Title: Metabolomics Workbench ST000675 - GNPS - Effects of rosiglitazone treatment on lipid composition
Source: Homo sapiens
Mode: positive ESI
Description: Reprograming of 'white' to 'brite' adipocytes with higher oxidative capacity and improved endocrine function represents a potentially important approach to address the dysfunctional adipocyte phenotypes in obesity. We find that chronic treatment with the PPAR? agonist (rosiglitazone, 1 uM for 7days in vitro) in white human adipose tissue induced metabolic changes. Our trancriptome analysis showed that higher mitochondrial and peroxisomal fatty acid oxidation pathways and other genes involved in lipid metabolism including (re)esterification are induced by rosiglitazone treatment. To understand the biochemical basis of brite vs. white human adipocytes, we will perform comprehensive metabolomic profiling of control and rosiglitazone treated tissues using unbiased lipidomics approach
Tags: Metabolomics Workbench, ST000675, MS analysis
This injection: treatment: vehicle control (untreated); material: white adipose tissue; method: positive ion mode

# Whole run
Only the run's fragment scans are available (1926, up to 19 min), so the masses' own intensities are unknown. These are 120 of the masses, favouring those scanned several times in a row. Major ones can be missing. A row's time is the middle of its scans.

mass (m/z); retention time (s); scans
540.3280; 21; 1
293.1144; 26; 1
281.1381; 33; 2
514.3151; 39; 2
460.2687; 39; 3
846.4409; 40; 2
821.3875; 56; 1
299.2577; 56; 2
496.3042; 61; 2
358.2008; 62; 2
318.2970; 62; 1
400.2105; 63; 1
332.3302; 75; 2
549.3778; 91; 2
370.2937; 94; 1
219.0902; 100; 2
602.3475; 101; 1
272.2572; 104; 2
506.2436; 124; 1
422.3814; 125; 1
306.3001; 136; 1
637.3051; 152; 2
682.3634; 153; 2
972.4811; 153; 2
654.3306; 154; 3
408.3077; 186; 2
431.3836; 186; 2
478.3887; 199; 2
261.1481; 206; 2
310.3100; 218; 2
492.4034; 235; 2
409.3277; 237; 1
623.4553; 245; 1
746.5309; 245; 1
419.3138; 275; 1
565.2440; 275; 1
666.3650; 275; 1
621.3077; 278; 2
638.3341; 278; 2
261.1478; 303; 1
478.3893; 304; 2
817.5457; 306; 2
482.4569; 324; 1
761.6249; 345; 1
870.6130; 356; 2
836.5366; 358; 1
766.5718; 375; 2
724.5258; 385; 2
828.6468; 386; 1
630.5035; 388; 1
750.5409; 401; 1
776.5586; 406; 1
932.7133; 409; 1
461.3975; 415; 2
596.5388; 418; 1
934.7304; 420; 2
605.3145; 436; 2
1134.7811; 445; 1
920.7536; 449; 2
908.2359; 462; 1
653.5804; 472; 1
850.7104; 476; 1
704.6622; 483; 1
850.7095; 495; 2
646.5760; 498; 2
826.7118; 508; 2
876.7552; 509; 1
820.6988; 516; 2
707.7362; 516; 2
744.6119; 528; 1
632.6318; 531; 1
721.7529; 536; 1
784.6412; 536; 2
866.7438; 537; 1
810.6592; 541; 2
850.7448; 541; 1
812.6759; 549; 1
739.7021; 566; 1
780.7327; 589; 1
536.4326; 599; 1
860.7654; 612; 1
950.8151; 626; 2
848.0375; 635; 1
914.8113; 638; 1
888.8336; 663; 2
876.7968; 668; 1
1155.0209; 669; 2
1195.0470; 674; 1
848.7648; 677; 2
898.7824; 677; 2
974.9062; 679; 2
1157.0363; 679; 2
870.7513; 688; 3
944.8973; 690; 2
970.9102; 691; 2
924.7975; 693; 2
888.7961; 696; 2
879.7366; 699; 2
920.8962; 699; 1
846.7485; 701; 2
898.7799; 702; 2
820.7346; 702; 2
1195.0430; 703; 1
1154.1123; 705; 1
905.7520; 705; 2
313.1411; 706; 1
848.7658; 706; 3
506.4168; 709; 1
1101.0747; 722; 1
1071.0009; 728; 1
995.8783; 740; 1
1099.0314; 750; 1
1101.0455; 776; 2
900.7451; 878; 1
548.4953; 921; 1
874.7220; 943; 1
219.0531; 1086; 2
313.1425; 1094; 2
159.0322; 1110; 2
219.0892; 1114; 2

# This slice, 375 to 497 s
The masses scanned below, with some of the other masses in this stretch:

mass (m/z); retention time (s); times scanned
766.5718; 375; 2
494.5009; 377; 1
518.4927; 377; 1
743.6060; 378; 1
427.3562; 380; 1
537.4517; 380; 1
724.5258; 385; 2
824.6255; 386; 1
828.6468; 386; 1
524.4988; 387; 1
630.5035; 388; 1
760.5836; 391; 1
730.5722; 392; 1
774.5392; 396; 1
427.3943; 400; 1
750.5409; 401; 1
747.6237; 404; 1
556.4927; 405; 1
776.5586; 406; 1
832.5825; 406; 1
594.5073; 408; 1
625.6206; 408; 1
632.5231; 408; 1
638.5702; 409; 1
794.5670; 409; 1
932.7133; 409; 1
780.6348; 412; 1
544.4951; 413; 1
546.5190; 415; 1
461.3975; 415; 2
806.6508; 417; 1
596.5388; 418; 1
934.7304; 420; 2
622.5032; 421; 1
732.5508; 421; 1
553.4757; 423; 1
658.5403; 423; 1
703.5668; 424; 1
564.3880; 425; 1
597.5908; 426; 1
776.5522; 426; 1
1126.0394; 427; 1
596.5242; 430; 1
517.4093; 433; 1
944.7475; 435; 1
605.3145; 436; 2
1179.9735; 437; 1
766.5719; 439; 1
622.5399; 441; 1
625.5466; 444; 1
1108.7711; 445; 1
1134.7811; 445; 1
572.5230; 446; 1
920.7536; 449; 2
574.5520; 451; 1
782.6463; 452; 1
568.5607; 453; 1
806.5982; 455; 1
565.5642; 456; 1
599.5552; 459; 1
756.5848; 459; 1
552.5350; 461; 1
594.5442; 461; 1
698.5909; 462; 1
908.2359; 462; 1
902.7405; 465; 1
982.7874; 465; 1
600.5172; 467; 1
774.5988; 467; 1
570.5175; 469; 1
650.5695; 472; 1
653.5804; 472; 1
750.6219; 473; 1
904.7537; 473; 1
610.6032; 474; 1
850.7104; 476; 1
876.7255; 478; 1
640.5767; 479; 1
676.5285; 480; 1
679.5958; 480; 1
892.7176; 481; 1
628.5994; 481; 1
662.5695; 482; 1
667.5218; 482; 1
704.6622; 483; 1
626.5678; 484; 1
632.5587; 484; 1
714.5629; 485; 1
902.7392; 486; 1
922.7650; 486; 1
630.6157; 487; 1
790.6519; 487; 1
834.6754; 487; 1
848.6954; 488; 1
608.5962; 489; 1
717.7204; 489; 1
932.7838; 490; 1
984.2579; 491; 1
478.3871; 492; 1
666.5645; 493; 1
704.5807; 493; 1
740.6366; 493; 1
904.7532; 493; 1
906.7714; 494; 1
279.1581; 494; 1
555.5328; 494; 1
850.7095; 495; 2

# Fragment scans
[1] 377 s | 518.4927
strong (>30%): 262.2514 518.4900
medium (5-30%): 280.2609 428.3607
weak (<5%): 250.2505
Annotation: Ion C34H64NO2+, likely [M+H-H2O]+ of C34H65NO3; structure open. A better scan would help confirm this.
Annotated peaks:
  518.4900 = precursor
  262.2514 = C18H32N+

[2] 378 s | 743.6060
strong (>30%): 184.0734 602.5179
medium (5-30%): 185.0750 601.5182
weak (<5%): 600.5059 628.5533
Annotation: Likely the lipid SM 37:2;O2 (C42H83N2O6P, [M+H]+). A better scan would help confirm this.
Annotated peaks:
  184.0734 = C5H15NO4P+

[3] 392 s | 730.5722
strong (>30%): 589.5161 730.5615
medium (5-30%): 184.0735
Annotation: Ion C41H81NO7P+, likely [M+H]+ of C41H80NO7P; structure open. Class: Glycerophospholipids.
Annotated peaks:
  589.5161 = C38H69O4+
  184.0735 = C5H15NO4P+

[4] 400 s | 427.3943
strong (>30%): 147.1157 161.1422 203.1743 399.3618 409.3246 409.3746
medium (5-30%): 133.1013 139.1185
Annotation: Tentative composition C30H51O+. A better scan would help confirm this.

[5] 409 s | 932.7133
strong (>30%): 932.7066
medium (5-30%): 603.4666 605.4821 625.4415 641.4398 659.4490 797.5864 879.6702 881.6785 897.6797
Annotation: Mass differences fit H2O + NH3 to 897.6797. No formula scored well. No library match.

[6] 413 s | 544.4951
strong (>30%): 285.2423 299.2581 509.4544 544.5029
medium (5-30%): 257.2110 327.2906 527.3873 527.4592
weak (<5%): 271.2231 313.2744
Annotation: Candidate ion formulas, none certain: C32H66NO5+, score 0.40. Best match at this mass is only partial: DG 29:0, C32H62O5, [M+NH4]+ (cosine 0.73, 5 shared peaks).

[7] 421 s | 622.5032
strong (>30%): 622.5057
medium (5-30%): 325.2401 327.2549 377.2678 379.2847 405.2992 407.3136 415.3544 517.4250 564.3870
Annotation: The ion is C37H68NO6+. Class: Glycerolipids.
Annotated peaks:
  622.5057 = precursor
  517.4250 = C33H57O4+
  415.3544 = C28H47O2+
  407.3136 = C25H43O4+
  405.2992 = C25H41O4+
  379.2847 = C23H39O4+
  377.2678 = C23H37O4+
  327.2549 = C19H35O4+
  325.2401 = C22H31NO+•

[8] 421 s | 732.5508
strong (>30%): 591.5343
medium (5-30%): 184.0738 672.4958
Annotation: The ion is C40H79NO8P+. Class: Glycerophospholipids.
Annotated peaks:
  672.4958 = C37H71NO7P+ (C3H8O lost)
  591.5343 = C38H71O4+
  184.0738 = C5H15NO4P+

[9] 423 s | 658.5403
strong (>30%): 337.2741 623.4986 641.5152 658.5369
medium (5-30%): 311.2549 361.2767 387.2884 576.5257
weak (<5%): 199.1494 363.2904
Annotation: The ion is C41H72NO5+. Class: Glycerolipids.
Annotated peaks:
  658.5369 = precursor
  641.5152 = C41H69O5+ (NH3 lost)
  387.2884 = C25H39O3+
  363.2904 = C23H39O3+
  361.2767 = C26H35N+•
  337.2741 = C21H37O3+
  199.1494 = C15H19+

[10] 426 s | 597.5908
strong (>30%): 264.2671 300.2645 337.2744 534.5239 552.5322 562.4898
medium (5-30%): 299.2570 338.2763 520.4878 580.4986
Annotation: Lipid Cer 37:1;O2 (C37H73NO3, [M+NH4]+); chains and positions are not fixed.
Annotated peaks:
  552.5322 = C35H70NO3+ (C2H7N lost)
  534.5239 = C35H68NO2+
  299.2570 = C18H35O3+
  264.2671 = C18H34N+

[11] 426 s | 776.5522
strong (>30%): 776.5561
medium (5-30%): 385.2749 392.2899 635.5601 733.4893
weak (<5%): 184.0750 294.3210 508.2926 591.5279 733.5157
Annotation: The ion is C45H79NO7P+. Class: Glycerophospholipids.
Annotated peaks:
  776.5561 = precursor
  733.5157 = C43H74O7P+ (C2H5N lost)
  508.2926 = C28H45O6P+•
  392.2899 = C20H43NO4P+
  385.2749 = C25H37O3+
  184.0750 = C12H10NO+

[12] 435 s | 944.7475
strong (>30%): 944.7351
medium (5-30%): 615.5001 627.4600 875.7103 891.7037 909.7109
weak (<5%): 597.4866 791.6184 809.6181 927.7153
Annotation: Tentative composition C57H102NO9+. A better scan would help confirm this.
Annotated peaks:
  891.7037 = C57H95O7+ (2 H2O + NH3 lost)
  627.4600 = C39H63O6+
  615.5001 = C39H67O5+
  597.4866 = C39H65O4+

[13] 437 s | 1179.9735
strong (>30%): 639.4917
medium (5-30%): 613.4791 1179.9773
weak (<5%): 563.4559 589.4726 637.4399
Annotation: Tentative composition C72H132NaO10+. This ion alone may not settle the call. Some main peaks are unassigned, so the spectrum may be mixed.

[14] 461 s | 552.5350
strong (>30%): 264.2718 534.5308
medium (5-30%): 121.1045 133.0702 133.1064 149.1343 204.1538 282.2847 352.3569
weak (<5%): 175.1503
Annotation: The ion is C35H70NO3+. A better scan would help confirm this.

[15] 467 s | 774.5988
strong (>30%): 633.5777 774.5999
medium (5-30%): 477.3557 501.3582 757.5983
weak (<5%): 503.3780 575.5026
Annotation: [M+H]+ of PE 38:1, C43H84NO8P (rule-based lipid annotation).
Annotated peaks:
  774.5999 = precursor
  575.5026 = C37H67O4+

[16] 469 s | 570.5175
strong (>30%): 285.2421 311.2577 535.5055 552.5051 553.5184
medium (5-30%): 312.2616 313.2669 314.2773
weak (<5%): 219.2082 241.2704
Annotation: Tentative composition C35H69O5+. What was isolated is the M+1 isotope of that ion.

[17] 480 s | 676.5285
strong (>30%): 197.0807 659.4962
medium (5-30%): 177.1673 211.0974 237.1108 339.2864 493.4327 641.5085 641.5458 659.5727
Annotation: No formula scored well. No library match.

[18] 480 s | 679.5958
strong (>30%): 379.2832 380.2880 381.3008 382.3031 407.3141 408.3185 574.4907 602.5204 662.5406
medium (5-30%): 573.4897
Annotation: Tentative composition C41H79N2O5+. This ion alone may not settle the call.

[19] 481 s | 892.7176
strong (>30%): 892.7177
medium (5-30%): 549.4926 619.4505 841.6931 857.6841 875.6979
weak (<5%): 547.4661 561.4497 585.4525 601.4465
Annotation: Mass differences fit NH3 to 875.6979, H2O + NH3 to 857.6841. No formula scored well. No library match.

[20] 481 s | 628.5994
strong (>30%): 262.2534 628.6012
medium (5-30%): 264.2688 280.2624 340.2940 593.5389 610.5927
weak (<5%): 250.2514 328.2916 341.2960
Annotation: The ion is C42H78NO2+.
Annotated peaks:
  628.6012 = precursor
  610.5927 = C42H76NO+ (H2O lost)
  280.2624 = C18H34NO+
  264.2688 = C18H34N+
  262.2534 = C18H32N+
  250.2514 = C17H32N+

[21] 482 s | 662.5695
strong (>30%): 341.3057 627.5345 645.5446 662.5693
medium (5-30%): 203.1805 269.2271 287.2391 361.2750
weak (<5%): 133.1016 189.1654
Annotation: The fragments point to diacylglycerol: DG 18:0_20:4, C41H72O5, [M+NH4]+.
Annotated peaks:
  662.5693 = precursor
  645.5446 = C41H73O5+ (NH3 lost)
  627.5345 = C41H71O4+ (H2O + NH3 lost)
  361.2750 = C23H37O3+
  341.3057 = C21H41O3+
  287.2391 = C20H31O+
  269.2271 = C20H29+
  203.1805 = C15H23+

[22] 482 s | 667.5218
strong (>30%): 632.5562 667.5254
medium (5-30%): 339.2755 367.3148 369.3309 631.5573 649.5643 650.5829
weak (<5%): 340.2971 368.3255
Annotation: Comes out with scan 21, and together they fit one molecule, C41H72O5, as [M+NH4]+ there and [M+Na]+ here. So this ion is probably C41H72NaO5+.

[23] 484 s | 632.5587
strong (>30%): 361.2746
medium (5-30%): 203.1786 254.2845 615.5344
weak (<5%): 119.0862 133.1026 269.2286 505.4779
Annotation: The ion is C40H74NO4+. Class: Glycerolipids.
Annotated peaks:
  615.5344 = C40H71O4+ (NH3 lost)
  361.2746 = C23H37O3+
  254.2845 = C17H36N+
  203.1786 = C15H23+

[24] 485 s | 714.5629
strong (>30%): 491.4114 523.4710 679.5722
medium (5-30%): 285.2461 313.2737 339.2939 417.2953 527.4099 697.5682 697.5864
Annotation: Tentative composition C44H76NO6+.
Annotated peaks:
  697.5682 = C44H75NO5+•
  527.4099 = C34H55O4+
  523.4710 = C33H63O4+
  491.4114 = C31H55O4+
  339.2939 = C24H37N+•
  313.2737 = C19H37O3+
  285.2461 = C20H31N+•

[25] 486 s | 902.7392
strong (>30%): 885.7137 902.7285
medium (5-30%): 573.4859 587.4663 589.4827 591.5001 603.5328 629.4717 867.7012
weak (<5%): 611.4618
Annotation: Tentative composition C55H100NO8+.
Annotated peaks:
  885.7137 = C55H97O8+ (NH3 lost)
  867.7012 = C55H95O7+ (H2O + NH3 lost)
  603.5328 = C39H71O4+
  591.5001 = C37H67O5+
  589.4827 = C37H65O5+
  587.4663 = C37H63O5+
  573.4859 = C37H65O4+

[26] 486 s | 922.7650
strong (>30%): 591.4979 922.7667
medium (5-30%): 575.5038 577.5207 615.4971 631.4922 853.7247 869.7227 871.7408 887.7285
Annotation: Ion C55H104NO9+, likely [M+NH4]+ of C55H100O9; structure open.
Annotated peaks:
  922.7667 = precursor
  887.7285 = C55H99O8+ (H2O + NH3 lost)
  869.7227 = C55H97O7+ (2 H2O + NH3 lost)
  591.4979 = C37H67O5+
  577.5207 = C37H69O4+
  575.5038 = C37H67O4+

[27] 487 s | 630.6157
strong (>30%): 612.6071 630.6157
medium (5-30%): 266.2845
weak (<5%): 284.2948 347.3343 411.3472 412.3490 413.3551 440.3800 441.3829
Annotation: Likely N-(3-hydroxyoctadec-4-en-2-yl)tetracosa-2,4-dienamide, CCCCCCCCCCCCCC=CC(O)C(C)NC(=O)C=CC=CCCCCCCCCCCCCCCCCCCC or a close isomer (C42H79NO2, [M+H]+).
Annotated peaks:
  630.6157 = precursor
  612.6071 = C42H78NO+ (H2O lost)
  284.2948 = C18H38NO+
  266.2845 = C18H36N+

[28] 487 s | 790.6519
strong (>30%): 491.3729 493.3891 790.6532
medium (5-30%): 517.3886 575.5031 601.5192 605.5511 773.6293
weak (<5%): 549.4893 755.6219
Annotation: Tentative composition C48H88NO7+.
Annotated peaks:
  790.6532 = precursor
  773.6293 = C48H85O7+ (NH3 lost)
  755.6219 = C48H83O6+ (H2O + NH3 lost)
  605.5511 = C39H73O4+
  601.5192 = C39H69O4+
  575.5031 = C37H67O4+
  549.4893 = C35H65O4+
  517.3886 = C32H53O5+
  493.3891 = C30H53O5+
  491.3729 = C30H51O5+

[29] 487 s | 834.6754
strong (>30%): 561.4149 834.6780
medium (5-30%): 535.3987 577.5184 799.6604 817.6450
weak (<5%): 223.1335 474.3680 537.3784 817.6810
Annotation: Tentative composition C50H92NO8+. Class: Glycerolipids.
Annotated peaks:
  834.6780 = precursor
  577.5184 = C37H69O4+
  561.4149 = C34H57O6+
  537.3784 = C31H53O7+
  535.3987 = C32H55O6+
  223.1335 = C13H19O3+

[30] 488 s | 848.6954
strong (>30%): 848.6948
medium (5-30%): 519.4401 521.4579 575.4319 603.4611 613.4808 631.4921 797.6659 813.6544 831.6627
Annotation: Tentative composition C51H94NO8+.
Annotated peaks:
  848.6948 = precursor
  813.6544 = C51H89O7+ (H2O + NH3 lost)
  631.4921 = C39H67O6+
  603.4611 = C37H63O6+
  575.4319 = C35H59O6+
  521.4579 = C33H61O4+
  519.4401 = C33H59O4+

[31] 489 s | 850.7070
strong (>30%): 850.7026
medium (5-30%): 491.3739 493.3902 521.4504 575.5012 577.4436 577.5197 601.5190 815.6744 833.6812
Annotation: Mass differences fit NH3 to 833.6812, H2O + NH3 to 815.6744. No formula scored well. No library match.

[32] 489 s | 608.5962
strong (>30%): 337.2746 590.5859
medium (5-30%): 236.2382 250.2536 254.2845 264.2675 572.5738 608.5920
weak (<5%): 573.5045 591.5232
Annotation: The ion is C39H78NO3+. Class: Sphingolipids.
Annotated peaks:
  608.5920 = precursor
  590.5859 = C39H76NO2+ (H2O lost)
  572.5738 = C39H74NO+ (2 H2O lost)
  264.2675 = C18H34N+
  254.2845 = C17H36N+
  250.2536 = C17H32N+
  236.2382 = C16H30N+

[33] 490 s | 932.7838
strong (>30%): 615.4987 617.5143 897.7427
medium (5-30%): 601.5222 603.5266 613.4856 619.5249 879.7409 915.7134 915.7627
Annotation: Tentative composition C57H104NO8+. What was isolated is the M+2 isotope of that ion.

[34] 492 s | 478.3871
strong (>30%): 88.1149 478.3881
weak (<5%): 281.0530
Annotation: Tentative composition C29H52NO4+. A better scan would help confirm this.

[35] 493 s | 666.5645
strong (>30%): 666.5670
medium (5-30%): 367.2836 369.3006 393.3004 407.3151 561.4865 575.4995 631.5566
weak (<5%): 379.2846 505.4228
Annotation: Tentative composition C40H76NO6+.
Annotated peaks:
  666.5670 = precursor
  631.5566 = C40H73NO4+•
  575.4995 = C37H67O4+ (C3H9NO2 lost)
  561.4865 = C36H65O4+
  505.4228 = C32H57O4+
  407.3151 = C25H43O4+
  393.3004 = C24H41O4+
  379.2846 = C23H39O4+
  369.3006 = C22H41O4+
  367.2836 = C22H39O4+

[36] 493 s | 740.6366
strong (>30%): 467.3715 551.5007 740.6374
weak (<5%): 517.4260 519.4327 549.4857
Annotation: Tentative composition C44H86NO7+.
Annotated peaks:
  740.6374 = precursor
  551.5007 = C35H67O4+
  467.3715 = C28H51O5+

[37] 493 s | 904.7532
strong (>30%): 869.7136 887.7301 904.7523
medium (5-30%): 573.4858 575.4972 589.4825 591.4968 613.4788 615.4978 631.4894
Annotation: Tentative composition C55H102NO8+.
Annotated peaks:
  904.7523 = precursor
  887.7301 = C55H99O8+ (NH3 lost)
  631.4894 = C39H67O6+
  615.4978 = C39H67O5+
  591.4968 = C37H67O5+
  589.4825 = C37H65O5+
  573.4858 = C37H65O4+

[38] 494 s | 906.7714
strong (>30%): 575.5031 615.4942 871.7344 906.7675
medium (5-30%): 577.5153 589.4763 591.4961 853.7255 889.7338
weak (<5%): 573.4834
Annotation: Mass differences fit H2O + NH3 to 871.7344. No formula scored well. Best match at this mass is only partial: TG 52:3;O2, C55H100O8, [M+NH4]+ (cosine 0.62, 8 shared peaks).

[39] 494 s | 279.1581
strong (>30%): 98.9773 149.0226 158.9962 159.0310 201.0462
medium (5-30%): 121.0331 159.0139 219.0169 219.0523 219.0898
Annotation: Likely calcium adduct ion: CaC10H27N2O4+.

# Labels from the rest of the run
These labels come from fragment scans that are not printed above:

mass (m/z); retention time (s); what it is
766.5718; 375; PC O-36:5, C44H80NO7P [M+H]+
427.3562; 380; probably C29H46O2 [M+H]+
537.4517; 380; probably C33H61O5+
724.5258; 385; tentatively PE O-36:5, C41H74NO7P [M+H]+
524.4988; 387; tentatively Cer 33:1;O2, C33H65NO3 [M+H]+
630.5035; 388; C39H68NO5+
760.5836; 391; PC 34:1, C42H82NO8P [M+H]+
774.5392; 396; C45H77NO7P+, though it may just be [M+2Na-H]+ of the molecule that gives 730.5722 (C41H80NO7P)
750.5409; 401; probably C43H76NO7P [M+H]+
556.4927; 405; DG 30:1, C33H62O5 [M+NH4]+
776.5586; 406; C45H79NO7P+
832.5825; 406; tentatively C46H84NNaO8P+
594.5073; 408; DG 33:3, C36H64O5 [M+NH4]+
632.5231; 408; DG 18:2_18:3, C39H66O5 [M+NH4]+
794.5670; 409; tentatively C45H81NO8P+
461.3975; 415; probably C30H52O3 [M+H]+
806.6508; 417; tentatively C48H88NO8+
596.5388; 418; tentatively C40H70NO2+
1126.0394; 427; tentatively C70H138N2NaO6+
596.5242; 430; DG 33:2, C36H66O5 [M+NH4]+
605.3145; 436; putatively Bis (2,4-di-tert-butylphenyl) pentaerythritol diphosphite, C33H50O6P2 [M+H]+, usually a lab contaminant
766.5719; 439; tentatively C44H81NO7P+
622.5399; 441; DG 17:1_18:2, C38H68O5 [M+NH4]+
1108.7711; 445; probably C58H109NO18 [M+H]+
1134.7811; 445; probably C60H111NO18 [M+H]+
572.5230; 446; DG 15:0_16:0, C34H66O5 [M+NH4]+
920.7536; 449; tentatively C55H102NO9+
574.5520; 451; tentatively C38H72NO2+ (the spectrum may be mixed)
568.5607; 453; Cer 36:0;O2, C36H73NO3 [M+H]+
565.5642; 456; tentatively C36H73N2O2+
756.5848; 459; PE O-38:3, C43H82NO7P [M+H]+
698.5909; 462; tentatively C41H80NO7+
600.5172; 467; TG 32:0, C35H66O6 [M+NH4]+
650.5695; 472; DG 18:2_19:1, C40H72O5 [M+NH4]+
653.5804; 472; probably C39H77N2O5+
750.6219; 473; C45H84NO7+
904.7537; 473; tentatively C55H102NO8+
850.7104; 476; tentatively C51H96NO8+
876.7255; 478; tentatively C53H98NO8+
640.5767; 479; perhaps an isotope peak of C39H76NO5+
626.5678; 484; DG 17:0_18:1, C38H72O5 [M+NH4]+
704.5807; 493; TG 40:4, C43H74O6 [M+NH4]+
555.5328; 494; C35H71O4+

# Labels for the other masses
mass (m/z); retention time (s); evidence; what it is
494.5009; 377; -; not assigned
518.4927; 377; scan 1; probably C34H65NO3 [M+H-H2O]+
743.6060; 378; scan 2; likely SM 37:2;O2, C42H83N2O6P [M+H]+
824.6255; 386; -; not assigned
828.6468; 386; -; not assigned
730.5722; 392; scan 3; probably C41H80NO7P [M+H]+
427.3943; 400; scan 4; tentatively C30H51O+
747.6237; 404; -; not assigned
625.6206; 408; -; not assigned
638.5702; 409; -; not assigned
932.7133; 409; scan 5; not assigned
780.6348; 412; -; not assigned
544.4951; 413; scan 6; not assigned
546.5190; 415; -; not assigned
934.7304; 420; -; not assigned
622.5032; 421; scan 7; C37H68NO6+
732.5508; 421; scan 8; C40H79NO8P+
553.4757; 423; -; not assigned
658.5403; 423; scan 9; C41H72NO5+
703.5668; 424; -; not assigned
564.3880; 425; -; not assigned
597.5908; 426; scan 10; Cer 37:1;O2, C37H73NO3 [M+NH4]+
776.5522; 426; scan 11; C45H79NO7P+
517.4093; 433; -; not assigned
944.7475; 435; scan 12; tentatively C57H102NO9+
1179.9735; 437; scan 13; tentatively C72H132NaO10+ (the spectrum may be mixed)
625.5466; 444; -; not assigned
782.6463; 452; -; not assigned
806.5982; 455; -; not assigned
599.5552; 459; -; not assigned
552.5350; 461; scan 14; probably C35H70NO3+
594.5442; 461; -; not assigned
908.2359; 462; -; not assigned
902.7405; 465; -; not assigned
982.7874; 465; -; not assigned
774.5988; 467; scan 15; PE 38:1, C43H84NO8P [M+H]+
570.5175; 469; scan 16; perhaps an isotope peak of C35H69O5+
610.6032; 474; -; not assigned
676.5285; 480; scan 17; not assigned
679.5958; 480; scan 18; tentatively C41H79N2O5+
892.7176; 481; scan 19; not assigned
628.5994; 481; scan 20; C42H78NO2+
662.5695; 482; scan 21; DG 18:0_20:4, C41H72O5 [M+NH4]+
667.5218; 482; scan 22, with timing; probably [M+Na]+ of the molecule that gives 662.5695 (DG 18:0_20:4)
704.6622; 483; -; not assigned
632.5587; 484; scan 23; C40H74NO4+
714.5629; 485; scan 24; tentatively C44H76NO6+
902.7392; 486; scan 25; tentatively C55H100NO8+
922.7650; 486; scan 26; probably C55H100O9 [M+NH4]+
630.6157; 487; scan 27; likely N-(3-hydroxyoctadec-4-en-2-yl)tetracosa-2,4-dienamide or an isomer, C42H79NO2 [M+H]+
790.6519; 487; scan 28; tentatively C48H88NO7+
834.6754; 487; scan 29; tentatively C50H92NO8+
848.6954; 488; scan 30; tentatively C51H94NO8+
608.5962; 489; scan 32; C39H78NO3+
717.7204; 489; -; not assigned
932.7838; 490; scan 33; perhaps an isotope peak of C57H104NO8+
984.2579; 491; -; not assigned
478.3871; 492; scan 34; tentatively C29H52NO4+
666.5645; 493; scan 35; tentatively C40H76NO6+
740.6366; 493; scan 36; tentatively C44H86NO7+
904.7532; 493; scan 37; tentatively C55H102NO8+
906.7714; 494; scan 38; not assigned
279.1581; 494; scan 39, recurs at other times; probably a calcium adduct ion (perhaps background, or a peak's tail)
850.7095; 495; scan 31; not assigned

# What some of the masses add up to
- At 482 s, 2 masses probably come from one molecule, DG 18:0_20:4 (C41H72O5): 662.5695 [M+NH4]+ and 667.5218 [M+Na]+.